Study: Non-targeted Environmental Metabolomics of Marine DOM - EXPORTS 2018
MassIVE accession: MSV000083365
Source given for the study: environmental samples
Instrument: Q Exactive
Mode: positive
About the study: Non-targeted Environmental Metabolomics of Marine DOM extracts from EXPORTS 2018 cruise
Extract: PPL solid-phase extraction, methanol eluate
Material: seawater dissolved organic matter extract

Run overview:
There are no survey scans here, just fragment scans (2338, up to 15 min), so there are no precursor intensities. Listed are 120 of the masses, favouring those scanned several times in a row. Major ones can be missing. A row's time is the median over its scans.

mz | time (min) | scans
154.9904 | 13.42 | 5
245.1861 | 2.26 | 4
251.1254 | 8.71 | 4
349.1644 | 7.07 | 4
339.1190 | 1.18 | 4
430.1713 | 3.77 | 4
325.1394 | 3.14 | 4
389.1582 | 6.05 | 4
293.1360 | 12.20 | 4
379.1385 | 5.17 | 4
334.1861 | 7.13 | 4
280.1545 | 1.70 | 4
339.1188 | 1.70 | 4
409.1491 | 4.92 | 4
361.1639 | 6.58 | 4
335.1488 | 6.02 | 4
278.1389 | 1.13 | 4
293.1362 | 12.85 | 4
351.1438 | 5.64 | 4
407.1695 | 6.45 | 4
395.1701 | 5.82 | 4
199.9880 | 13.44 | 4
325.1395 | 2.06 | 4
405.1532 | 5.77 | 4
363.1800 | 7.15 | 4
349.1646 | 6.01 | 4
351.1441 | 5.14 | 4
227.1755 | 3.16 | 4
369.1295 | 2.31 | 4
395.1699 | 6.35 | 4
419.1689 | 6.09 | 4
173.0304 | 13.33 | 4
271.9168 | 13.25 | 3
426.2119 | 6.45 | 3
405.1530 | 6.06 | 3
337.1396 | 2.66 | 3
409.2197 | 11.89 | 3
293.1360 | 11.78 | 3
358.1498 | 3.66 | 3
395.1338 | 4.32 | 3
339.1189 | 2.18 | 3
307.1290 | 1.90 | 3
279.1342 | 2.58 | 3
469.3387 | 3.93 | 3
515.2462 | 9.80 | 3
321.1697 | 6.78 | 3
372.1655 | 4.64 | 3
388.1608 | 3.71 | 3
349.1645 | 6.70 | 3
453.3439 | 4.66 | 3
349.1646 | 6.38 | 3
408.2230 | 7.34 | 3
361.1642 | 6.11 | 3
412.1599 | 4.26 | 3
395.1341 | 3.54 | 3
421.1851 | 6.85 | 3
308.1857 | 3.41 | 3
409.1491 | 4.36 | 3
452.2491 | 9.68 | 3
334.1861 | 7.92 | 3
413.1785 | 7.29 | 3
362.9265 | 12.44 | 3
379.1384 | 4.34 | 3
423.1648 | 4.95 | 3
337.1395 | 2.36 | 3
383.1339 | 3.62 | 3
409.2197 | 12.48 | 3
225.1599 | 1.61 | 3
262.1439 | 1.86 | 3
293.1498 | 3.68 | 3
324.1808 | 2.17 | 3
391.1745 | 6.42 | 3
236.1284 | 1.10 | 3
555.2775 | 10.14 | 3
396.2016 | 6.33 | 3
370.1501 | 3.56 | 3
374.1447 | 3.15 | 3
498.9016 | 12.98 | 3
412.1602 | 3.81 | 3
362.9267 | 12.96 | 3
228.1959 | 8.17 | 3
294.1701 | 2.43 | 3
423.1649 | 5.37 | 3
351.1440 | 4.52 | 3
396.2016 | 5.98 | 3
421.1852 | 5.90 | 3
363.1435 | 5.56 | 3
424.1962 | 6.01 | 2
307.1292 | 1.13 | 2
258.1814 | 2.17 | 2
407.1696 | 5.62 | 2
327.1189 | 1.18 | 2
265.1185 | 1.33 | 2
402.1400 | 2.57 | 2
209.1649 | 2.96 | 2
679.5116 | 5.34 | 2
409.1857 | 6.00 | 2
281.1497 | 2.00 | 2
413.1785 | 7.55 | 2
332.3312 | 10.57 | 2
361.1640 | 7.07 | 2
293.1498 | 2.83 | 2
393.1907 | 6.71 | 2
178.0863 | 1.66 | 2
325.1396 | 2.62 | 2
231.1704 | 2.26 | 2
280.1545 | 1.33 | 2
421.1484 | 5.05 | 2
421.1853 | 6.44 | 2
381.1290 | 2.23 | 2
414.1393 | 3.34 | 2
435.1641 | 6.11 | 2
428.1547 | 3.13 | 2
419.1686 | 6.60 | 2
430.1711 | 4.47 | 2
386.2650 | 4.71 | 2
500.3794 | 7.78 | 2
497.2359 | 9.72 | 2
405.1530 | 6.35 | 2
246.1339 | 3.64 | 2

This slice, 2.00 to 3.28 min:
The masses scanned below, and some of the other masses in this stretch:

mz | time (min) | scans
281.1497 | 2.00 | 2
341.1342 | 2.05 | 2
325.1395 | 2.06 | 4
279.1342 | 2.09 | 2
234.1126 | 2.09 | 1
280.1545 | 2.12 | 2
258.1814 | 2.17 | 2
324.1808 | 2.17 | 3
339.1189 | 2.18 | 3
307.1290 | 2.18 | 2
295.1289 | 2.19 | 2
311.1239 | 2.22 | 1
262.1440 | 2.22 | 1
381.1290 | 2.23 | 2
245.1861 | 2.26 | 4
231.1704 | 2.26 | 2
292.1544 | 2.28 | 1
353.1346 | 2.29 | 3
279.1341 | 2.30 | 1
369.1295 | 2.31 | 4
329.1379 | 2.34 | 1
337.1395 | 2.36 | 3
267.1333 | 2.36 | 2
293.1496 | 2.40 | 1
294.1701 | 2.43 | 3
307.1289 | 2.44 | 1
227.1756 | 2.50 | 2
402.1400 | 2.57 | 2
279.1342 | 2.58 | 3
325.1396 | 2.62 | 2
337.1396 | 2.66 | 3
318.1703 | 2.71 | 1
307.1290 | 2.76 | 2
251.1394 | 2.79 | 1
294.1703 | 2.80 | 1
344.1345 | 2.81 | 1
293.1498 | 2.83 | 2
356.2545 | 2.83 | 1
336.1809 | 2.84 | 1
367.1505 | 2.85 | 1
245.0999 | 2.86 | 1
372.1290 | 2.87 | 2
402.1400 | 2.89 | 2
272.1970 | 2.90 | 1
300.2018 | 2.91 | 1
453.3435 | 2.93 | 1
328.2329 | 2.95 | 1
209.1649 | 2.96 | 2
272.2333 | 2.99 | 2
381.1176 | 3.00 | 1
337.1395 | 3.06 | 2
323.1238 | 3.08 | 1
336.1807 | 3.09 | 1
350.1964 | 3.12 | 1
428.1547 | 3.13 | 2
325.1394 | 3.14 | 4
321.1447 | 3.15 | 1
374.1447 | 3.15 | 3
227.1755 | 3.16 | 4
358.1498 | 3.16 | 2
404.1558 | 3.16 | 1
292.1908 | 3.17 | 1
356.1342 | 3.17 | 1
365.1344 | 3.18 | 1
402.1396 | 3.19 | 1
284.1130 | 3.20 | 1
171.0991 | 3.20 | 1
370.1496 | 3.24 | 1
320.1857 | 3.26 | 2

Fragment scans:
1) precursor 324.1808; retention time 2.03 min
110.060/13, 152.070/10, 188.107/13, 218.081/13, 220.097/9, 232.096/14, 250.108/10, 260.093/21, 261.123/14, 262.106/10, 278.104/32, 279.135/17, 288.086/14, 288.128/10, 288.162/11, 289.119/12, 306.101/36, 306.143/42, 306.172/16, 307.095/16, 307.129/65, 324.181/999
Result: Small ions: 110.060 C6H8NO+.

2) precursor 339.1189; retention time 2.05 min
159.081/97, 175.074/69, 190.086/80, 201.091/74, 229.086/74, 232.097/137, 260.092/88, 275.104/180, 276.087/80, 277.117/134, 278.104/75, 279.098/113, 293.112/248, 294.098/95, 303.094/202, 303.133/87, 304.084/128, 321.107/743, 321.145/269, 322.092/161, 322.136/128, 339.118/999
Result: Ion C15H19N2O7+, likely [M+H]+ of C15H18N2O7; structure open. Estimated probability 0.85.
Peaks:
159.081 C11H11O+ (loss of C4H8N2O6)
190.086 C11H12NO2+ (loss of C4H7NO5)
201.091 C13H13O2+ (loss of C2H6N2O5)
229.086 C14H13O3+ (loss of CH6N2O4)
232.097 C13H14NO3+ (loss of C2H5NO4)
260.092 C14H14NO4+ (loss of CH5NO3)
276.087 C14H14NO5+ (loss of CH5NO2)
279.098 C13H15N2O5+ (loss of C2H4O2)
294.098 C14H16NO6+ (loss of CH3NO)
321.107 C15H17N2O6+ (loss of H2O)
322.092 C15H16NO7+ (loss of NH3)
339.118 C15H19N2O7+ precursor

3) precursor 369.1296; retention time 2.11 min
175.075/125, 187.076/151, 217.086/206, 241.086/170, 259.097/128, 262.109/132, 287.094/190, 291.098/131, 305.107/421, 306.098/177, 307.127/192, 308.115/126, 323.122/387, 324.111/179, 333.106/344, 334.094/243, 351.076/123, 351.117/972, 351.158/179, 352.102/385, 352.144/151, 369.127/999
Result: Losses from the precursor: NH3 to 352.102.

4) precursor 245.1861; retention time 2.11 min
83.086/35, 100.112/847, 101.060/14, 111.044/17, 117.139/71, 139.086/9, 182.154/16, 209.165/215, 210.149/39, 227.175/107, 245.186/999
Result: Ion C12H25N2O3+, likely [M+H]+ of C12H24N2O3; structure open. Estimated probability 0.99.
Peaks:
83.086 C6H11+ (loss of C6H14N2O3)
100.112 C6H14N+ (loss of C6H11NO3)
117.139 C6H17N2+ (loss of C6H8O3)
209.165 C12H21N2O+ (loss of 2 H2O)
210.149 C12H20NO2+ (loss of H2O + NH3)
227.175 C12H23N2O2+ (loss of H2O)
245.186 C12H25N2O3+ precursor
Candidates for C12H24N2O3 [M+H]+, with the chance of each:
6-(6-aminohexylamino)-6-oxohexanoic acid, NCCCCCCNC(=O)CCCCC(=O)O (in silico) (0.22)
none of these (0.78)

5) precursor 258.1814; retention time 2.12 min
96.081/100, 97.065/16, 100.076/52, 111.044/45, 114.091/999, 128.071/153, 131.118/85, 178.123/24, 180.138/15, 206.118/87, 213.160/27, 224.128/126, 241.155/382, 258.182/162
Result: Ion formula C12H24N3O3+; adduct and structure open. Estimated probability 1.00. Likely class: Fatty Acyls.
Peaks:
96.081 C6H10N+ (loss of C6H14N2O3)
100.076 C5H10NO+ (loss of C7H14N2O2)
111.044 C6H7O2+ (loss of C6H17N3O)
114.091 C6H12NO+ (loss of C6H12N2O2)
128.071 C6H10NO2+ (loss of C6H14N2O)
131.118 C6H15N2O+ (loss of C6H9NO2)
241.155 C12H21N2O3+ (loss of NH3)
258.182 C12H24N3O3+ precursor

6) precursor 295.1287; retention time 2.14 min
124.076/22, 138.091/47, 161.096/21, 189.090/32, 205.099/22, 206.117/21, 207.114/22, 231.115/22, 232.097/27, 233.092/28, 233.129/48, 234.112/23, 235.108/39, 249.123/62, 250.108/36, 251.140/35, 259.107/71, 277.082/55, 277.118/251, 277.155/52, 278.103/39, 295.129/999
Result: Ion formula C14H19N2O5+; adduct and structure open. Estimated probability 1.00.
Peaks:
124.076 C7H10NO+ (loss of C7H9NO4)
138.091 C8H12NO+ (loss of C6H7NO4)
161.096 C11H13O+ (loss of C3H6N2O4)
189.090 C12H13O2+ (loss of C2H6N2O3)
206.117 C12H16NO2+ (loss of C2H3NO3)
207.114 C11H15N2O2+ (loss of C3H4O3)
232.097 C13H14NO3+ (loss of CH5NO2)
233.092 C12H13N2O3+ (loss of C2H6O2)
233.129 C13H17N2O2+ (loss of CH2O3)
234.112 C13H16NO3+ (loss of CH3NO2)
235.108 C12H15N2O3+ (loss of C2H4O2)
249.123 C13H17N2O3+ (loss of CH2O2)
250.108 C13H16NO4+ (loss of CH3NO)
259.107 C14H15N2O3+ (loss of 2 H2O)
277.118 C14H17N2O4+ (loss of H2O)
278.103 C14H16NO5+ (loss of NH3)
295.129 C14H19N2O5+ precursor

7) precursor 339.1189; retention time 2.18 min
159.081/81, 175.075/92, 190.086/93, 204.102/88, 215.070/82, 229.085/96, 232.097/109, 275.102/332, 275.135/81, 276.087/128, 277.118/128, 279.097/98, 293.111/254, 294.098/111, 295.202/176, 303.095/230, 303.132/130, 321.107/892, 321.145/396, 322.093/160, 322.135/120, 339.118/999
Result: Ion C15H19N2O7+, likely [M+H]+ of C15H18N2O7; structure open.

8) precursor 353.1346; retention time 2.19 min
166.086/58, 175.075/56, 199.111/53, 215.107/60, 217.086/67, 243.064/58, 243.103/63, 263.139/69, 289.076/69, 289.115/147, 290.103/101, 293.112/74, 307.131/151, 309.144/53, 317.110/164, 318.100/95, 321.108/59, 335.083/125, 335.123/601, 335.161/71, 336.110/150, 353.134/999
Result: Best ion formula, uncertain: C16H21N2O7+. Estimated probability 0.60.
Peaks:
166.086 C9H12NO2+ (loss of C7H9NO5)
175.075 C11H11O2+ (loss of C5H10N2O5)
199.111 C14H15O+ (loss of C2H6N2O6)
215.107 C14H15O2+ (loss of C2H6N2O5)
217.086 C13H13O3+ (loss of C3H8N2O4)
243.103 C15H15O3+ (loss of CH6N2O4)
263.139 C14H19N2O3+ (loss of C2H2O4)
289.115 C12H19NO7+•
290.103 C15H16NO5+ (loss of CH5NO2)
293.112 C14H17N2O5+ (loss of C2H4O2)
309.144 C15H21N2O5+ (loss of CO2)
321.108 C15H17N2O6+ (loss of CH4O)
335.123 C16H19N2O6+ (loss of H2O)
353.134 C16H21N2O7+ precursor

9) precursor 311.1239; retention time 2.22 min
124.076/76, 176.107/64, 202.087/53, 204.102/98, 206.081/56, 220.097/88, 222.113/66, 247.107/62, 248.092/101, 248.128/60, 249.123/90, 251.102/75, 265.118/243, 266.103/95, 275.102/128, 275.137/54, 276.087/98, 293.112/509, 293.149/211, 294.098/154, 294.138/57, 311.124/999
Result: Ion C14H19N2O6+, likely [M+H]+ of C14H18N2O6; structure open. Estimated probability 0.85.
Peaks:
124.076 C7H10NO+ (loss of C7H9NO5)
176.107 C11H14NO+ (loss of C3H5NO5)
202.087 C12H12NO2+ (loss of C2H7NO4)
204.102 C12H14NO2+ (loss of C2H5NO4)
206.081 C11H12NO3+ (loss of C3H7NO3)
220.097 C12H14NO3+ (loss of C2H5NO3)
222.113 C12H16NO3+ (loss of C2H3NO3)
248.092 C13H14NO4+ (loss of CH5NO2)
249.123 C13H17N2O3+ (loss of CH2O3)
251.102 C12H15N2O4+ (loss of C2H4O2)
265.118 C13H17N2O4+ (loss of CH2O2)
266.103 C13H16NO5+ (loss of CH3NO)
276.087 C14H14NO5+ (loss of H2O + NH3)
293.112 C14H17N2O5+ (loss of H2O)
294.098 C14H16NO6+ (loss of NH3)
311.124 C14H19N2O6+ precursor

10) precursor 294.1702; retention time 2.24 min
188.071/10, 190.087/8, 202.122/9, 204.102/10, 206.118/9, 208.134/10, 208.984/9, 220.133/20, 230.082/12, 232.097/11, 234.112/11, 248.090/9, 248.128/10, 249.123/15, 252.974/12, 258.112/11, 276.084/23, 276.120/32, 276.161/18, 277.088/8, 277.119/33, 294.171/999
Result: Best ion formula, uncertain: C16H24NO4+.

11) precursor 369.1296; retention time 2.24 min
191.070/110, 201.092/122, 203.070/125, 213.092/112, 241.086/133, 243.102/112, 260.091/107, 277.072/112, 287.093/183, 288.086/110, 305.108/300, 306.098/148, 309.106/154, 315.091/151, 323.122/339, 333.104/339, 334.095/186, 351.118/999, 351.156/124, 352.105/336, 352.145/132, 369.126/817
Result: Unknown.

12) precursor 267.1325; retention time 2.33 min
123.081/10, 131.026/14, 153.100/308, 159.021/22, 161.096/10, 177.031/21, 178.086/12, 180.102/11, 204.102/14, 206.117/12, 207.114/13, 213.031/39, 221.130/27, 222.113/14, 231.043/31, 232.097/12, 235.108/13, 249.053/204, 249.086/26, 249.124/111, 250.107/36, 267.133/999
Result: Best ion formula, uncertain: C11H20N2NaO4+. Another ion of the same compound would help confirm this.

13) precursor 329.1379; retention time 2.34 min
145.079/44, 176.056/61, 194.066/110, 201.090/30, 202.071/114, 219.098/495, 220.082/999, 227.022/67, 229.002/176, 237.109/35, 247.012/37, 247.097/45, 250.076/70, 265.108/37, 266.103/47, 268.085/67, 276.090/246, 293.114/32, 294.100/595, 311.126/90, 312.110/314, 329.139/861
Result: Tentative formulas, best first: C11H25N2O7S+, score 0.37. Losses from the precursor: H2O + NH3 to 294.100.

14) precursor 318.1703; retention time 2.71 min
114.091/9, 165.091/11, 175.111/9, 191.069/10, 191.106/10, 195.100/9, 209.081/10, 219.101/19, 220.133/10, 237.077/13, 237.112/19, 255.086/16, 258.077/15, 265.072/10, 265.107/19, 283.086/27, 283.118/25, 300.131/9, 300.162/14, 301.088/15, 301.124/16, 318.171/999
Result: Small ions: 114.091 C6H12NO+.

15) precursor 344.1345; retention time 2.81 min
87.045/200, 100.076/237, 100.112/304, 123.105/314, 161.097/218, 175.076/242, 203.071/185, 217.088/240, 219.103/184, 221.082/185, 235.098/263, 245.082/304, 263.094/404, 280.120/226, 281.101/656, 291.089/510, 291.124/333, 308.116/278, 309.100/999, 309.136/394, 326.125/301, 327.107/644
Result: Best ion formula, uncertain: C15H22NO8+. Another ion of the same compound would help confirm this.

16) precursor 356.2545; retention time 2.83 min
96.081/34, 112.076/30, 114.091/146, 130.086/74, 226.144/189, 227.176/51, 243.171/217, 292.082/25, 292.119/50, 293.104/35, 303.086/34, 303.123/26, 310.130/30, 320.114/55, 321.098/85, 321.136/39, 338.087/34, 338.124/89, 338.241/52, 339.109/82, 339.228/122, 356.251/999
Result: Tentative formulas, best first: C18H34N3O4+, score 0.96. The first would be C18H33N3O4 as [M+H]+. If C18H34N3O4+: fragment formulas: 339.228 C18H31N2O4+, 243.171 C12H23N2O3+, 227.176 C12H23N2O2+, 226.144 C12H20NO3+, 130.086 C6H12NO2+, 114.091 C6H12NO+, 112.076 C6H10NO+, 96.081 C6H10N+. Losses from the precursor: NH3 to 339.228.

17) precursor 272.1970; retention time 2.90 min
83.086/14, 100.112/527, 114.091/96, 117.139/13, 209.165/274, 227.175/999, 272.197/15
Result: Best ion formula, uncertain: C13H26N3O3+. Estimated probability 0.87.
Peaks:
100.112 C6H14N+ (loss of C7H12N2O3)
114.091 C6H12NO+ (loss of C7H14N2O2)
209.165 C12H21N2O+ (loss of CH5NO2)
227.175 C12H23N2O2+ (loss of CH3NO)
272.197 C13H26N3O3+ precursor

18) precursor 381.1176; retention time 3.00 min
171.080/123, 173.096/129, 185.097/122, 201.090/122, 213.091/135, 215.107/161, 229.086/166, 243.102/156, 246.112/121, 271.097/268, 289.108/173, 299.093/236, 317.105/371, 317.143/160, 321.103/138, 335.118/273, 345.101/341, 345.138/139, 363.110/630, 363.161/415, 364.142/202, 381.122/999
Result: No annotation.

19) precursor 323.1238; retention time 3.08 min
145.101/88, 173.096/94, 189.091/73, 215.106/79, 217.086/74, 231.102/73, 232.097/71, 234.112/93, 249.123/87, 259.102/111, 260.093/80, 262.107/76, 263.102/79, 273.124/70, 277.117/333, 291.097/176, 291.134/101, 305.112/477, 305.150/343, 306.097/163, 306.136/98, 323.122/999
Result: Best ion formula, uncertain: C15H19N2O6+. Estimated probability 0.53.
Peaks:
145.101 C11H13+ (loss of C4H6N2O6)
173.096 C12H13O+ (loss of C3H6N2O5)
189.091 C12H13O2+ (loss of C3H6N2O4)
215.106 C14H15O2+ (loss of CH4N2O4)
217.086 C13H13O3+ (loss of C2H6N2O3)
231.102 C14H15O3+ (loss of CH4N2O3)
232.097 C13H14NO3+ (loss of C2H5NO3)
234.112 C13H16NO3+ (loss of C2H3NO3)
249.123 C13H17N2O3+ (loss of C2H2O3)
260.093 C14H14NO4+ (loss of CH5NO2)
262.107 C14H16NO4+ (loss of CH3NO2)
263.102 C13H15N2O4+ (loss of C2H4O2)
291.097 C14H15N2O5+ (loss of CH4O)
306.097 C15H16NO6+ (loss of NH3)
323.122 C15H19N2O6+ precursor

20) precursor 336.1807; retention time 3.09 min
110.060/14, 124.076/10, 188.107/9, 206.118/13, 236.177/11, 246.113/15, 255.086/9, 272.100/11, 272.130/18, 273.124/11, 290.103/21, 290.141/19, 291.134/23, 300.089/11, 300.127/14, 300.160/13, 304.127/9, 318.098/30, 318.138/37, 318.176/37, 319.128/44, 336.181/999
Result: Best ion formula, uncertain: C18H26NO5+.

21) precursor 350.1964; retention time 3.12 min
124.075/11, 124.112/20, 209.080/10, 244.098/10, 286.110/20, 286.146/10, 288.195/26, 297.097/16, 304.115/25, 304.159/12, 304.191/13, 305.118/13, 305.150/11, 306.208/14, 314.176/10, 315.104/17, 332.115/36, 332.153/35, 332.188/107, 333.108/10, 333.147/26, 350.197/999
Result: Best ion formula, uncertain: C19H28NO5+. This scan alone may not settle the call.

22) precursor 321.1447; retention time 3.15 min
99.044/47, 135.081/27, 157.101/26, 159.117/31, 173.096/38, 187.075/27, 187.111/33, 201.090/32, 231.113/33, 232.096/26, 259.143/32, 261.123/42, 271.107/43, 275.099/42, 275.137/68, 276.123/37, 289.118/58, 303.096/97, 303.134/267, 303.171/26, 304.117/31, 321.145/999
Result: Ion formula C16H21N2O5+; adduct and structure open. This scan alone may not settle the call. Estimated probability 0.95.
Peaks:
99.044 C5H7O2+
135.081 C9H11O+ (loss of C7H10N2O4)
157.101 C12H13+ (loss of C4H8N2O5)
159.117 C12H15+ (loss of C4H6N2O5)
173.096 C12H13O+ (loss of C4H8N2O4)
187.075 C12H11O2+ (loss of C4H10N2O3)
187.111 C13H15O+ (loss of C3H6N2O4)
201.090 C13H13O2+ (loss of C3H8N2O3)
231.113 C13H15N2O2+ (loss of C3H6O3)
259.143 C15H19N2O2+ (loss of CH2O3)
261.123 C14H17N2O3+ (loss of C2H4O2)
271.107 C15H15N2O3+
276.123 C15H18NO4+ (loss of CH3NO)
289.118 C15H17N2O4+ (loss of CH4O)
303.134 C16H19N2O4+ (loss of H2O)
304.117 C16H18NO5+ (loss of NH3)
321.145 C16H21N2O5+ precursor
Candidates for C16H22N2O6 [M+H-H2O]+, with the chance of each:
Pyriferine b, C=C1CCC(OC)C(=O)C1=C(O)C1(C)NC(=O)CCC(N)C(=O)O1 (0.16)
none of these (0.84)

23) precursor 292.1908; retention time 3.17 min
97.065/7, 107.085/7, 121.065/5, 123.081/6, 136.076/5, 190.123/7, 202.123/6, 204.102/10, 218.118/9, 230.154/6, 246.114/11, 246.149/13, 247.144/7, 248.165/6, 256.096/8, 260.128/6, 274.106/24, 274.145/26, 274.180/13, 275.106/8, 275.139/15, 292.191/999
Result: Losses from the precursor: H2O to 274.180, C2H6O to 246.149. Small ions: 121.065 C8H9O+, 107.085 C8H11+, 97.065 C6H9O+.

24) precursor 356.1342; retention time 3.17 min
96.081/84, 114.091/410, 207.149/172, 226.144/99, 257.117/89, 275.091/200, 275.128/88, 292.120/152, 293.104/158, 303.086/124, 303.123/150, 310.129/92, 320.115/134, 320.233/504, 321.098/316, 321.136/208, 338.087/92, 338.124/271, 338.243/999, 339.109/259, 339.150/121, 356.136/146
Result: Best ion formula, uncertain: C16H22NO8+.

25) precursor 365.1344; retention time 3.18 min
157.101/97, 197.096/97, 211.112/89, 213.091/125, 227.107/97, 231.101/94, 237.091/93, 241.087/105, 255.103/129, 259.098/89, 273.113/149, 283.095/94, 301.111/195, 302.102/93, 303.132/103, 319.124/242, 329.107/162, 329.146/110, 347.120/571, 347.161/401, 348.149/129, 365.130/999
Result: Small ions: 157.101 C12H13+.

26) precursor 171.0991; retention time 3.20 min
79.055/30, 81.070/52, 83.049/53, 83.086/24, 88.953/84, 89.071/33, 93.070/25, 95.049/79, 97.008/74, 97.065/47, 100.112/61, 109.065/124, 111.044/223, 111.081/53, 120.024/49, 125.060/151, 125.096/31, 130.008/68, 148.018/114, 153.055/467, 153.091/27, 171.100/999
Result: Small ions: 125.060 C7H9O2+, 111.044 C6H7O2+, 97.065 C6H9O+, 95.049 C6H7O+.

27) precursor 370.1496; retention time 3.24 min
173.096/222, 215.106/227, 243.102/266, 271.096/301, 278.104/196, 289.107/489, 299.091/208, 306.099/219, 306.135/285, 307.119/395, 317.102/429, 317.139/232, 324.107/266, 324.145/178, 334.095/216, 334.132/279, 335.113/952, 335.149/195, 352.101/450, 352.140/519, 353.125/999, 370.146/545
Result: Losses from the precursor: H2O to 352.140, H2O + NH3 to 335.113, C2H6O to 324.107, CH2O2 + H2O to 306.135.

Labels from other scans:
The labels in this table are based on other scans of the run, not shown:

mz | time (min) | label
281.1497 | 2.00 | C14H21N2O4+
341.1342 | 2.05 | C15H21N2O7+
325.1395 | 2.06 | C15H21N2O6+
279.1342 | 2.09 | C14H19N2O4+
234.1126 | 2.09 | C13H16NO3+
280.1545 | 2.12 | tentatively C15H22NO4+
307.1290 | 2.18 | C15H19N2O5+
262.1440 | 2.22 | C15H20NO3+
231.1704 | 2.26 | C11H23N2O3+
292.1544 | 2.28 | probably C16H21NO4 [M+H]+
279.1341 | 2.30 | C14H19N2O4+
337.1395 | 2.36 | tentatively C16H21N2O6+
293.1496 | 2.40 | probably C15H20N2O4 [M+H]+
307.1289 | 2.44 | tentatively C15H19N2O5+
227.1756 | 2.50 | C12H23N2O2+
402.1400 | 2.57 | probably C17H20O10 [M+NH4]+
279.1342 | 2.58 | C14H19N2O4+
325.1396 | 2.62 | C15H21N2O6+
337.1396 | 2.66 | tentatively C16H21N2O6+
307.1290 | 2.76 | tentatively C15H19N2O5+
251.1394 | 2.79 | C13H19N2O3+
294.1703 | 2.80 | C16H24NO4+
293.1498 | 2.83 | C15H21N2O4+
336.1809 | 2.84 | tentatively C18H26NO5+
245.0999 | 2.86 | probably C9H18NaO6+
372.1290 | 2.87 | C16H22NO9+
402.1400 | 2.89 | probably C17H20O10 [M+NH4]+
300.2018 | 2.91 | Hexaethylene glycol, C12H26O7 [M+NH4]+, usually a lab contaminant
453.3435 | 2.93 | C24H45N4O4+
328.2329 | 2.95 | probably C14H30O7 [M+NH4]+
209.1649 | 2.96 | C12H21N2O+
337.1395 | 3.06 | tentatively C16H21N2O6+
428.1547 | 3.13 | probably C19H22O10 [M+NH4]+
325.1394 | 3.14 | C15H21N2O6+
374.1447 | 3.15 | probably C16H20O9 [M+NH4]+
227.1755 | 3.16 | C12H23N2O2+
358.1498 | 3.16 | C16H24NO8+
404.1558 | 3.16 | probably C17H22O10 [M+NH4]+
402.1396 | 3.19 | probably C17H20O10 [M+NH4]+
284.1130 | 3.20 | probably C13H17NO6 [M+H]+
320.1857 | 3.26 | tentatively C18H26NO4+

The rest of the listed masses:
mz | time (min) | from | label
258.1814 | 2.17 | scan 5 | C12H24N3O3+
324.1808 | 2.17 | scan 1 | not assigned
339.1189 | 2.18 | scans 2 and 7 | probably C15H18N2O7 [M+H]+
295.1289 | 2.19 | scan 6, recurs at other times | C14H19N2O5+ (perhaps background, or a peak's tail)
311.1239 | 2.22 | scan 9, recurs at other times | probably C14H18N2O6 [M+H]+ (perhaps background, or a peak's tail)
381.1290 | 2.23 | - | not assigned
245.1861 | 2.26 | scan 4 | probably C12H24N2O3 [M+H]+
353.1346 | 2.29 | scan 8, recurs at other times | tentatively C16H21N2O7+ (perhaps background, or a peak's tail)
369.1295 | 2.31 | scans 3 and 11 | not assigned
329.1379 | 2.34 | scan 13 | not assigned
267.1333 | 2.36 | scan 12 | tentatively C11H20N2NaO4+
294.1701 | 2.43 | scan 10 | tentatively C16H24NO4+
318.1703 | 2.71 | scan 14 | not assigned
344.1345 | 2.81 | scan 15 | tentatively C15H22NO8+
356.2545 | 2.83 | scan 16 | not assigned
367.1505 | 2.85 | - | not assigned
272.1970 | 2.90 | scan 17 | tentatively C13H26N3O3+
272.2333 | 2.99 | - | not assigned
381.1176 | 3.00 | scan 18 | not assigned
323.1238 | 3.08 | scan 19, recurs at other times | tentatively C15H19N2O6+ (perhaps background, or a peak's tail)
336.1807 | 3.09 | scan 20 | tentatively C18H26NO5+
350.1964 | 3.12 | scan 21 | tentatively C19H28NO5+
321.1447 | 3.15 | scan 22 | probably C16H21N2O5+
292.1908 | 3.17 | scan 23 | not assigned
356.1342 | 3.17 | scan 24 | tentatively C16H22NO8+
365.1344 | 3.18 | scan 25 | not assigned
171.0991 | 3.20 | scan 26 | not assigned
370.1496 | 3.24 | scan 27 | not assigned